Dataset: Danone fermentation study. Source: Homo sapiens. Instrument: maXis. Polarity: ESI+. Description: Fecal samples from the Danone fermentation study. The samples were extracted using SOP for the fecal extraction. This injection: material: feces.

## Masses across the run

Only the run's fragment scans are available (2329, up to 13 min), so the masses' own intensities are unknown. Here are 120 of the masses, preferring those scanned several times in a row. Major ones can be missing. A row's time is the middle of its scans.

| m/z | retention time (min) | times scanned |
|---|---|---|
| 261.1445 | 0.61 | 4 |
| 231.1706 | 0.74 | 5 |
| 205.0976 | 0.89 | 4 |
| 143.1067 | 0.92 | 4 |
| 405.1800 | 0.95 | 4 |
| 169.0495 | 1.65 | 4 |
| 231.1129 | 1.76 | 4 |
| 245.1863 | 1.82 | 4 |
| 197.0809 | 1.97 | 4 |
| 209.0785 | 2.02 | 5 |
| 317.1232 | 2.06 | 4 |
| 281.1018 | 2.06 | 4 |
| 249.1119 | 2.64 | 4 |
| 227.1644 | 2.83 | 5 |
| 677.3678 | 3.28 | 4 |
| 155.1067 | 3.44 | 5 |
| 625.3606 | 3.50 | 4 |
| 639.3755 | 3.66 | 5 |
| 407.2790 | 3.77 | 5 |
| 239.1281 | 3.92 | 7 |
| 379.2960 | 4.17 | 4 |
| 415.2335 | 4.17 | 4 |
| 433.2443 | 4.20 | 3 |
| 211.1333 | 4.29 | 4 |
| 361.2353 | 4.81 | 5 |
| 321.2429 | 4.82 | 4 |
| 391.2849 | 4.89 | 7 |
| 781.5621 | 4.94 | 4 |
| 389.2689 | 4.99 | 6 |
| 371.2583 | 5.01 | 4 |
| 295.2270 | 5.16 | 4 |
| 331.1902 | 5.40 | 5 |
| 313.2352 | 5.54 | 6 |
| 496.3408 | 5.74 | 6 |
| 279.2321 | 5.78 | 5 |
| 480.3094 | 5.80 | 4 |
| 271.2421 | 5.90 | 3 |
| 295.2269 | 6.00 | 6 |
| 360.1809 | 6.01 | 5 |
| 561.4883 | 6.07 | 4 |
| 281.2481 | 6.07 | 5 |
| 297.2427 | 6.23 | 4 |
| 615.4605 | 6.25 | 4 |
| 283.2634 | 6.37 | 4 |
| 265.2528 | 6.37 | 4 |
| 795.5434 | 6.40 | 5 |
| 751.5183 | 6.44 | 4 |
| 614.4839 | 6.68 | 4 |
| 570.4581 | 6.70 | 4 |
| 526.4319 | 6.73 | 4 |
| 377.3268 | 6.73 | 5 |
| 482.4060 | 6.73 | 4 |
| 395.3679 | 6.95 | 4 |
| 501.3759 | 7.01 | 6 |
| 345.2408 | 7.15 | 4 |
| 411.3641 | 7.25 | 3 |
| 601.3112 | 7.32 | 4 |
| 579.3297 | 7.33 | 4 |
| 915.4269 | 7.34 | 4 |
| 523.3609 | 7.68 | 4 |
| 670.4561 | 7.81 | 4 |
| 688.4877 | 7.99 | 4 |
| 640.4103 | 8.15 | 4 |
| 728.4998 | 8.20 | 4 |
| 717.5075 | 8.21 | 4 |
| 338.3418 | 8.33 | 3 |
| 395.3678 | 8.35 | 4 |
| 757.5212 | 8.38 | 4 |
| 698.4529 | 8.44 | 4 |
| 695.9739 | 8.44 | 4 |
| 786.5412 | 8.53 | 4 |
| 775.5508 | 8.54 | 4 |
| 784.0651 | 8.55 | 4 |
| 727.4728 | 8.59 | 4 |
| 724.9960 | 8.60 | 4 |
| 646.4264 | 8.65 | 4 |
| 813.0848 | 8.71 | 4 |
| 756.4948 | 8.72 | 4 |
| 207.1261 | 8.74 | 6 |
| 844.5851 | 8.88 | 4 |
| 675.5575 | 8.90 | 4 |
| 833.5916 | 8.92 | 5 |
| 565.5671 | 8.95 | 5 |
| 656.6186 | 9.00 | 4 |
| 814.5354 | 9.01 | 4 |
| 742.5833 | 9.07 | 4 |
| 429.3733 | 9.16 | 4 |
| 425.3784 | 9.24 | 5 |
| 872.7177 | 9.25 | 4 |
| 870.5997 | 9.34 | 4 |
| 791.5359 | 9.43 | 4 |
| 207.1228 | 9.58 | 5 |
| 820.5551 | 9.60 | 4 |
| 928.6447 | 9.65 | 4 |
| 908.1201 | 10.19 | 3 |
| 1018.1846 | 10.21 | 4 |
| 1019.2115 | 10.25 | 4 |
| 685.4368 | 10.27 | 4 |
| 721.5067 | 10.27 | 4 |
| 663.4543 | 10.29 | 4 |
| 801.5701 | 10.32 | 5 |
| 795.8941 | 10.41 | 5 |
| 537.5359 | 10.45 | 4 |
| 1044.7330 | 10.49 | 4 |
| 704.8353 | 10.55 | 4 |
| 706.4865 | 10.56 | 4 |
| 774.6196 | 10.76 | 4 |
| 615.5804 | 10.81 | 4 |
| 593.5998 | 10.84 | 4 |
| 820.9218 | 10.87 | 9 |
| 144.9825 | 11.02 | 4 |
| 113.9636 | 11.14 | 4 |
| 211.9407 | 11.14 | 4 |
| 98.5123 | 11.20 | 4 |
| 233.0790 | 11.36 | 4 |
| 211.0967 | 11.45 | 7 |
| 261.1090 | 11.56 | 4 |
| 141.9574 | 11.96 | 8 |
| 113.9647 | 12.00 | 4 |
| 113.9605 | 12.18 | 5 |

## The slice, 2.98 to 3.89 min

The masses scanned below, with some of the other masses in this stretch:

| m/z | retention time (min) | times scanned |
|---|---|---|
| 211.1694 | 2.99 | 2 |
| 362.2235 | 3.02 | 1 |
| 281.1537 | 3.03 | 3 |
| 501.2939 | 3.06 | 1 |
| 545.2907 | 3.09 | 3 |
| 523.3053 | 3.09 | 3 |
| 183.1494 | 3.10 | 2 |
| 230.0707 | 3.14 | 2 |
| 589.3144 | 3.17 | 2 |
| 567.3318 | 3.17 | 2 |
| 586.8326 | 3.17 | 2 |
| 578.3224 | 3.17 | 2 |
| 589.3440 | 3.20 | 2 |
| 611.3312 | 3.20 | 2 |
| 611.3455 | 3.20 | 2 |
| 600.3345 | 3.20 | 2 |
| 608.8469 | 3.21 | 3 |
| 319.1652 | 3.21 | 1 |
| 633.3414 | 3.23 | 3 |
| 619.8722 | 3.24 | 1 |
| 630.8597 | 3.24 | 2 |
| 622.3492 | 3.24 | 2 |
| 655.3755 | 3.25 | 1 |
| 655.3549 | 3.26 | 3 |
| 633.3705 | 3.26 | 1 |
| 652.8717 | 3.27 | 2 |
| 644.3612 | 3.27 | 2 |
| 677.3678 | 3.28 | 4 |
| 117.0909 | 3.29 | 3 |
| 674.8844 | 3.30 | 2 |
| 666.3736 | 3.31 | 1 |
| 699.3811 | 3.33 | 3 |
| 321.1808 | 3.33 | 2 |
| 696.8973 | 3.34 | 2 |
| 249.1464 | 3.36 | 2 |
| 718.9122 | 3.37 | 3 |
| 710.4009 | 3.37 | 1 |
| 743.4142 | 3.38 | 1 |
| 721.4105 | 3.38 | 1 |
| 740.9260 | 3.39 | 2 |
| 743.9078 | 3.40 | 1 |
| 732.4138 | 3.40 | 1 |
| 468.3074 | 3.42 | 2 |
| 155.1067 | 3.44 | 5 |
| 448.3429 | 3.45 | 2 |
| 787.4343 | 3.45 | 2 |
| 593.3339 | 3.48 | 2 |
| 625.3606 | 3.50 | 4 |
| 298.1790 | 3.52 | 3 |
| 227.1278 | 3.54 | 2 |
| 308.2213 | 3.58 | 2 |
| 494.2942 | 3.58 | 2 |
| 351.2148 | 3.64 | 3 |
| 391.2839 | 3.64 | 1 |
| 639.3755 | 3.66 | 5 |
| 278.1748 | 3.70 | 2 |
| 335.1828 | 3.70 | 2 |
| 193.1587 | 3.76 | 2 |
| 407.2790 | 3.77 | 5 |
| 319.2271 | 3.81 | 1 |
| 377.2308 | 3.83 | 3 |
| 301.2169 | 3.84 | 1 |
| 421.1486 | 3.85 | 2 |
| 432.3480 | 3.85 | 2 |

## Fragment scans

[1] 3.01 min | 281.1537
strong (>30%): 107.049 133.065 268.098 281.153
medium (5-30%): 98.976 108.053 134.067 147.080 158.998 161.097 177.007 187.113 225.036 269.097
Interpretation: Ion formula probably C19H21O2+.
Peaks:
m/z 107.049 C7H7O+
m/z 133.065 C9H9O+
m/z 147.080 C10H11O+
m/z 161.097 C11H13O+
m/z 281.153 C19H21O2+ (precursor)
Possible structures (probability):
4-[7-(4-hydroxyphenyl)hepta-1,6-dienyl]phenol, Oc1ccc(C=CCCCC=Cc2ccc(O)cc2)cc1 as [M+H]+, p=19%
1,7-bis(4-hydroxyphenyl)-(6E)-6-hepten-3-ol, Oc1ccc(C=CCCC(O)CCc2ccc(O)cc2)cc1 as [M+H-H2O]+, p=11%
none of these, p=70%

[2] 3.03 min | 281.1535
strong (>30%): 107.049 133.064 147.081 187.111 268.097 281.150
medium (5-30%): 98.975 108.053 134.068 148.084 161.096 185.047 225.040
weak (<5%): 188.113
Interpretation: Ion formula C19H21O2+; adduct and structure open. A better scan would help confirm this.
Peaks:
m/z 107.049 C7H7O+
m/z 133.064 C9H9O+
m/z 147.081 C10H11O+
m/z 161.096 C11H13O+
m/z 187.111 C13H15O+ (C6H6O lost)

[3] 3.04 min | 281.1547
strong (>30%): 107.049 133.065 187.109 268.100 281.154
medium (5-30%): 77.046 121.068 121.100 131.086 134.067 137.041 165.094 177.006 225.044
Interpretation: Small ions: 107.049 C7H7O+. No confident formula. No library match.

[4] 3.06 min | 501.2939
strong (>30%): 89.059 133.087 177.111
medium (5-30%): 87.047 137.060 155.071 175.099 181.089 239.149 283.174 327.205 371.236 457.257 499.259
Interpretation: Small ions: 155.071 C8H11O3+, 137.060 C8H9O2+, 89.059 C4H9O2+. Commonly read as 89.059 (polyethylene glycol unit), though other structures fit. No confident formula. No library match.

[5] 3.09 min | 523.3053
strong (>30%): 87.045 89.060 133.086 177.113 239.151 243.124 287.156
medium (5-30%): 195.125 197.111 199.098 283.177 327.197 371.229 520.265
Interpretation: Small ions: 133.086 C6H13O3+, 87.045 C4H7O2+. Commonly read as 133.086 (polyethylene glycol unit), though other structures fit. No confident formula. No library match.

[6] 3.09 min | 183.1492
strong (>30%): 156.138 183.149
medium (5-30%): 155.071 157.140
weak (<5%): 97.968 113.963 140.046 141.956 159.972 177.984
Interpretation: C10H19N2O+; most likely C10H18N2O as [M+H]+. No structure assigned. A better scan would help confirm this.
Peaks:
m/z 156.138 C9H18NO+ (HCN lost)
m/z 183.149 C10H19N2O+ (precursor)

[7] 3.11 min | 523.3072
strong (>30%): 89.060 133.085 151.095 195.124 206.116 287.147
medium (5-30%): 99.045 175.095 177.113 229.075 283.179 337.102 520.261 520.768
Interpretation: Small ions: 89.060 C4H9O2+. Commonly read as 89.060 (polyethylene glycol unit), though other structures fit. No confident formula. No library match.

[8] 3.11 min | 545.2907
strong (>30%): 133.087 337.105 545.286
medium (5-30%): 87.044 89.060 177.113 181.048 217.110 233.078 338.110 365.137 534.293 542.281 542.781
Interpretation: Small ions: 89.060 C4H9O2+, 87.044 C4H7O2+. Commonly read as 89.060 (polyethylene glycol unit), though other structures fit. No confident formula. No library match.

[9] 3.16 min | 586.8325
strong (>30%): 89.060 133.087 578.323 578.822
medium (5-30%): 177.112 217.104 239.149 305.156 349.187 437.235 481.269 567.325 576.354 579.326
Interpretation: Small ions: 133.087 C6H13O3+, 89.060 C4H9O2+. Commonly read as 133.087 (polyethylene glycol unit), 89.060 (polyethylene glycol unit), though other structures fit. No confident formula. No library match.

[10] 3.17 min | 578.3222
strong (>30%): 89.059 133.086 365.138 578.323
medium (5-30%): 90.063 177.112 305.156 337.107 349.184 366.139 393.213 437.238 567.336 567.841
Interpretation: Small ions: 133.086 C6H13O3+, 89.059 C4H9O2+. Commonly read as 133.086 (polyethylene glycol unit), 89.059 (polyethylene glycol unit), though other structures fit. No confident formula. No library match.

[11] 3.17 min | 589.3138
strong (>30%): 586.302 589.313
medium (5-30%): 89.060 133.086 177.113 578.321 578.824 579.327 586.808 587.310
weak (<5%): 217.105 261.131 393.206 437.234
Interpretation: Small ions: 133.086 C6H13O3+, 89.060 C4H9O2+. Commonly read as 133.086 (polyethylene glycol unit), 89.060 (polyethylene glycol unit), though other structures fit. No confident formula. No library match.

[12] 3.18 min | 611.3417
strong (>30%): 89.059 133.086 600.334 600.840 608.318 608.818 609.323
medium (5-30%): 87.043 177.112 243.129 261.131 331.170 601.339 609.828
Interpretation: Ion formula probably C33H47N4O7+. A better scan would help confirm this.

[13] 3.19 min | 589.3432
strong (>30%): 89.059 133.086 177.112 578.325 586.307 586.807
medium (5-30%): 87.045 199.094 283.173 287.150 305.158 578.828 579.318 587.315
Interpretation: Ion formula probably C26H53O14+. A better scan would help confirm this.

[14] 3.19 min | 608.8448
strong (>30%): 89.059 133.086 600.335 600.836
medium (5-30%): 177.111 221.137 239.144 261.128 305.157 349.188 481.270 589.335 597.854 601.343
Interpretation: Small ions: 133.086 C6H13O3+. Commonly read as 133.086 (polyethylene glycol unit), though other structures fit. No confident formula. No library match.

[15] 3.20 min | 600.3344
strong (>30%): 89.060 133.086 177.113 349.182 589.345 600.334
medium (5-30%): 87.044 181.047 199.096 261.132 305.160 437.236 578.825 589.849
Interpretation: Small ions: 133.086 C6H13O3+, 89.060 C4H9O2+, 87.044 C4H7O2+. Commonly read as 133.086 (polyethylene glycol unit), 89.060 (polyethylene glycol unit), though other structures fit. No confident formula. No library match.

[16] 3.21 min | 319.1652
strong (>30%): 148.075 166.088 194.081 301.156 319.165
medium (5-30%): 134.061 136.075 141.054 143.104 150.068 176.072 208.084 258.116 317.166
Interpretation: C17H23N2O4+; most likely C17H22N2O4 as [M+H]+. No structure assigned.

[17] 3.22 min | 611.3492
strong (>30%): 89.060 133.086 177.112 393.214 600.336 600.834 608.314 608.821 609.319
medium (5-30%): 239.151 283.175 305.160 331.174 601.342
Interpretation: Small ions: 133.086 C6H13O3+, 89.060 C4H9O2+. Commonly read as 133.086 (polyethylene glycol unit), 89.060 (polyethylene glycol unit), though other structures fit. No confident formula. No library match.

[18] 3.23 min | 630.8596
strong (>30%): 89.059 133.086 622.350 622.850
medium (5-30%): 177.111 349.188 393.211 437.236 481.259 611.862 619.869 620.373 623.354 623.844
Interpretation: Small ions: 133.086 C6H13O3+, 89.059 C4H9O2+. Commonly read as 133.086 (polyethylene glycol unit), 89.059 (polyethylene glycol unit), though other structures fit. No confident formula. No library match.

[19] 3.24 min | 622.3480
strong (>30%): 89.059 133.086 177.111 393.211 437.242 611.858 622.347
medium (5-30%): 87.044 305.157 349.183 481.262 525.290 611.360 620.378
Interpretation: Small ions: 133.086 C6H13O3+, 89.059 C4H9O2+, 87.044 C4H7O2+. Commonly read as 133.086 (polyethylene glycol unit), 89.059 (polyethylene glycol unit), though other structures fit. No confident formula. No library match.

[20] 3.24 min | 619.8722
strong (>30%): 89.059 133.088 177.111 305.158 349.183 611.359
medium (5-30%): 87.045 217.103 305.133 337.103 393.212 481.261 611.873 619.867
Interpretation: Small ions: 89.059 C4H9O2+, 87.045 C4H7O2+. Commonly read as 89.059 (polyethylene glycol unit), though other structures fit. No confident formula. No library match.

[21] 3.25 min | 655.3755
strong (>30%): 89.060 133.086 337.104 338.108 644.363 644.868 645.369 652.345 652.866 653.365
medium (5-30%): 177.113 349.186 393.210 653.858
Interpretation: Small ions: 133.086 C6H13O3+, 89.060 C4H9O2+. Commonly read as 133.086 (polyethylene glycol unit), 89.060 (polyethylene glycol unit), though other structures fit. No confident formula. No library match.

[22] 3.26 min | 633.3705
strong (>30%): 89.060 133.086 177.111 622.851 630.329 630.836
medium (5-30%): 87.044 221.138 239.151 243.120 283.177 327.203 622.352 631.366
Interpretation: Ion formula probably C28H57O15+. A better scan would help confirm this.

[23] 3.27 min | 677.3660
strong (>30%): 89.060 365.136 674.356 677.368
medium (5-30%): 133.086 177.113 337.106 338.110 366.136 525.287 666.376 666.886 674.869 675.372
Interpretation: Small ions: 133.086 C6H13O3+, 89.060 C4H9O2+. Commonly read as 133.086 (polyethylene glycol unit), 89.060 (polyethylene glycol unit), though other structures fit. No confident formula. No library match.

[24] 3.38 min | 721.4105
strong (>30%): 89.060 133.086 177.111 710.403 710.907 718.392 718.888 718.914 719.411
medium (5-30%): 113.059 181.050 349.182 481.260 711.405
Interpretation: Small ions: 133.086 C6H13O3+, 89.060 C4H9O2+. Commonly read as 133.086 (polyethylene glycol unit), 89.060 (polyethylene glycol unit), though other structures fit. No confident formula. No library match.

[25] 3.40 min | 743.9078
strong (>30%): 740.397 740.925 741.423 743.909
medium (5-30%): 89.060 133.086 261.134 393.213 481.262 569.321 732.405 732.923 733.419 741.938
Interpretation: Small ions: 133.086 C6H13O3+, 89.060 C4H9O2+. Commonly read as 133.086 (polyethylene glycol unit), 89.060 (polyethylene glycol unit), though other structures fit. No confident formula. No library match.

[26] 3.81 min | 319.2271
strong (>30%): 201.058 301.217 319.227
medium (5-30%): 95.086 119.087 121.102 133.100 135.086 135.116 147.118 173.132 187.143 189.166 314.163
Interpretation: C20H31O3+; most likely C20H30O3 as [M+H]+. No structure assigned.

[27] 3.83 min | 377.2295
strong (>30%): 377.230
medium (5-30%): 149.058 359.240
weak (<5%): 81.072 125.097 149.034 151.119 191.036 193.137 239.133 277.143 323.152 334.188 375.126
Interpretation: Small ions: 125.097 C8H13O+. No confident formula. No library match.

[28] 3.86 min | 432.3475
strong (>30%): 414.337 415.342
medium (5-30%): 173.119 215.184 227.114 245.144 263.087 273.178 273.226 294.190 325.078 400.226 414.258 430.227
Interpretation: Ion formula C27H46NO3+; adduct and structure open.
Peaks:
m/z 414.337 C27H44NO2+ (H2O lost)

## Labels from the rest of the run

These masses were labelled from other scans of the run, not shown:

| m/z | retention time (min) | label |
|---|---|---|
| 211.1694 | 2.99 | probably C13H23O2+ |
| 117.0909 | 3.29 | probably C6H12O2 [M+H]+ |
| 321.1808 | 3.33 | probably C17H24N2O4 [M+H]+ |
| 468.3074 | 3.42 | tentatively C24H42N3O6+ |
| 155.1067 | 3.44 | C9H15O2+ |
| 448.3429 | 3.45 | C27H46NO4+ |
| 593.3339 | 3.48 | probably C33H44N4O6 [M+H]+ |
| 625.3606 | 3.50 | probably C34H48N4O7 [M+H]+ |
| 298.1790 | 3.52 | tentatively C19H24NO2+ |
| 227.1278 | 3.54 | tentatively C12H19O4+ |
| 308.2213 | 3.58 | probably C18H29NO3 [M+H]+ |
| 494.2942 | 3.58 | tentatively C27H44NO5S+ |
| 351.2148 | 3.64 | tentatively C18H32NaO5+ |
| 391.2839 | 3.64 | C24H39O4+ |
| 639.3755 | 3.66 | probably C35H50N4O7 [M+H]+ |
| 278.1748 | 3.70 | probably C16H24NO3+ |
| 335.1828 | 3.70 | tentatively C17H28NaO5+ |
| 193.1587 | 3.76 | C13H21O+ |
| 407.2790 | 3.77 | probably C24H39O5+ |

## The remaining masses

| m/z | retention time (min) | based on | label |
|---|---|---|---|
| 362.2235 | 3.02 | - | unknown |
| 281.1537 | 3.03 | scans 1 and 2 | tentatively C19H21O2+ |
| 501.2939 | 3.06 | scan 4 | unknown |
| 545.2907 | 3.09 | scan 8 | unknown |
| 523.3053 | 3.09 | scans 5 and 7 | unknown |
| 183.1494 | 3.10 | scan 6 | probably C10H18N2O [M+H]+ |
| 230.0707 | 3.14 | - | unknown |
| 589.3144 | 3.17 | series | likely an ethoxylated polymer, in a series 44.026 Da apart in neutral mass |
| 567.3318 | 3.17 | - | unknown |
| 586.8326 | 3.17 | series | likely an ethoxylated polymer, in a series 44.026 Da apart in neutral mass |
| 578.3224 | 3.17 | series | likely an ethoxylated polymer, in a series 44.026 Da apart in neutral mass |
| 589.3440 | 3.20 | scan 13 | tentatively C26H53O14+ |
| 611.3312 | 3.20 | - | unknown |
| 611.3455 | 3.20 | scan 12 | tentatively C33H47N4O7+ |
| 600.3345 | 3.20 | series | likely an ethoxylated polymer, in a series 44.026 Da apart in neutral mass |
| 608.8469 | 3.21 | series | likely an ethoxylated polymer, in a series 44.026 Da apart in neutral mass |
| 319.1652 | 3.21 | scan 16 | probably C17H22N2O4 [M+H]+ |
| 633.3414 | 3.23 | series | likely an ethoxylated polymer, in a series 44.026 Da apart in neutral mass |
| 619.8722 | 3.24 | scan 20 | unknown |
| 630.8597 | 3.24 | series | likely an ethoxylated polymer, in a series 44.026 Da apart in neutral mass |
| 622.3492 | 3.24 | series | likely an ethoxylated polymer, in a series 44.026 Da apart in neutral mass |
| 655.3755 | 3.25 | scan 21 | unknown |
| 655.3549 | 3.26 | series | likely an ethoxylated polymer, in a series 44.026 Da apart in neutral mass |
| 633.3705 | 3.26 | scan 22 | tentatively C28H57O15+ |
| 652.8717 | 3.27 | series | likely an ethoxylated polymer, in a series 44.026 Da apart in neutral mass |
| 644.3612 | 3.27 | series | likely an ethoxylated polymer, in a series 44.026 Da apart in neutral mass |
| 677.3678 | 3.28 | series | likely an ethoxylated polymer, in a series 44.026 Da apart in neutral mass |
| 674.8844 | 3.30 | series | likely an ethoxylated polymer, in a series 44.026 Da apart in neutral mass |
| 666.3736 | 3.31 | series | likely an ethoxylated polymer, in a series 44.026 Da apart in neutral mass |
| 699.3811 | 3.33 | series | likely an ethoxylated polymer, in a series 44.026 Da apart in neutral mass |
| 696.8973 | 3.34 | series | likely an ethoxylated polymer, in a series 44.026 Da apart in neutral mass |
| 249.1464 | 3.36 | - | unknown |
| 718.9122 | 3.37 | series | likely an ethoxylated polymer, in a series 44.026 Da apart in neutral mass |
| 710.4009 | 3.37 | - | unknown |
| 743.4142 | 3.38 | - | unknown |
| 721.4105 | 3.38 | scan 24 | unknown |
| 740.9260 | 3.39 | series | likely an ethoxylated polymer, in a series 44.026 Da apart in neutral mass |
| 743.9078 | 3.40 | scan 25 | unknown |
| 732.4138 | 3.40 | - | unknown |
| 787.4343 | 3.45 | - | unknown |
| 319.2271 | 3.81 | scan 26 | probably C20H30O3 [M+H]+ |
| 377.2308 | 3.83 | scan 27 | unknown |
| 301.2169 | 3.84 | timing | probably [M+H-H2O]+ of the molecule that gives 319.2271 (C20H30O3) |
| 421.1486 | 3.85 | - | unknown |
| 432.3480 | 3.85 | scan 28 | C27H46NO3+ |

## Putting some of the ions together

- At 3.81 min, 2 masses probably come from one molecule, C20H30O3: 319.2271 [M+H]+ and 301.2169 [M+H-H2O]+.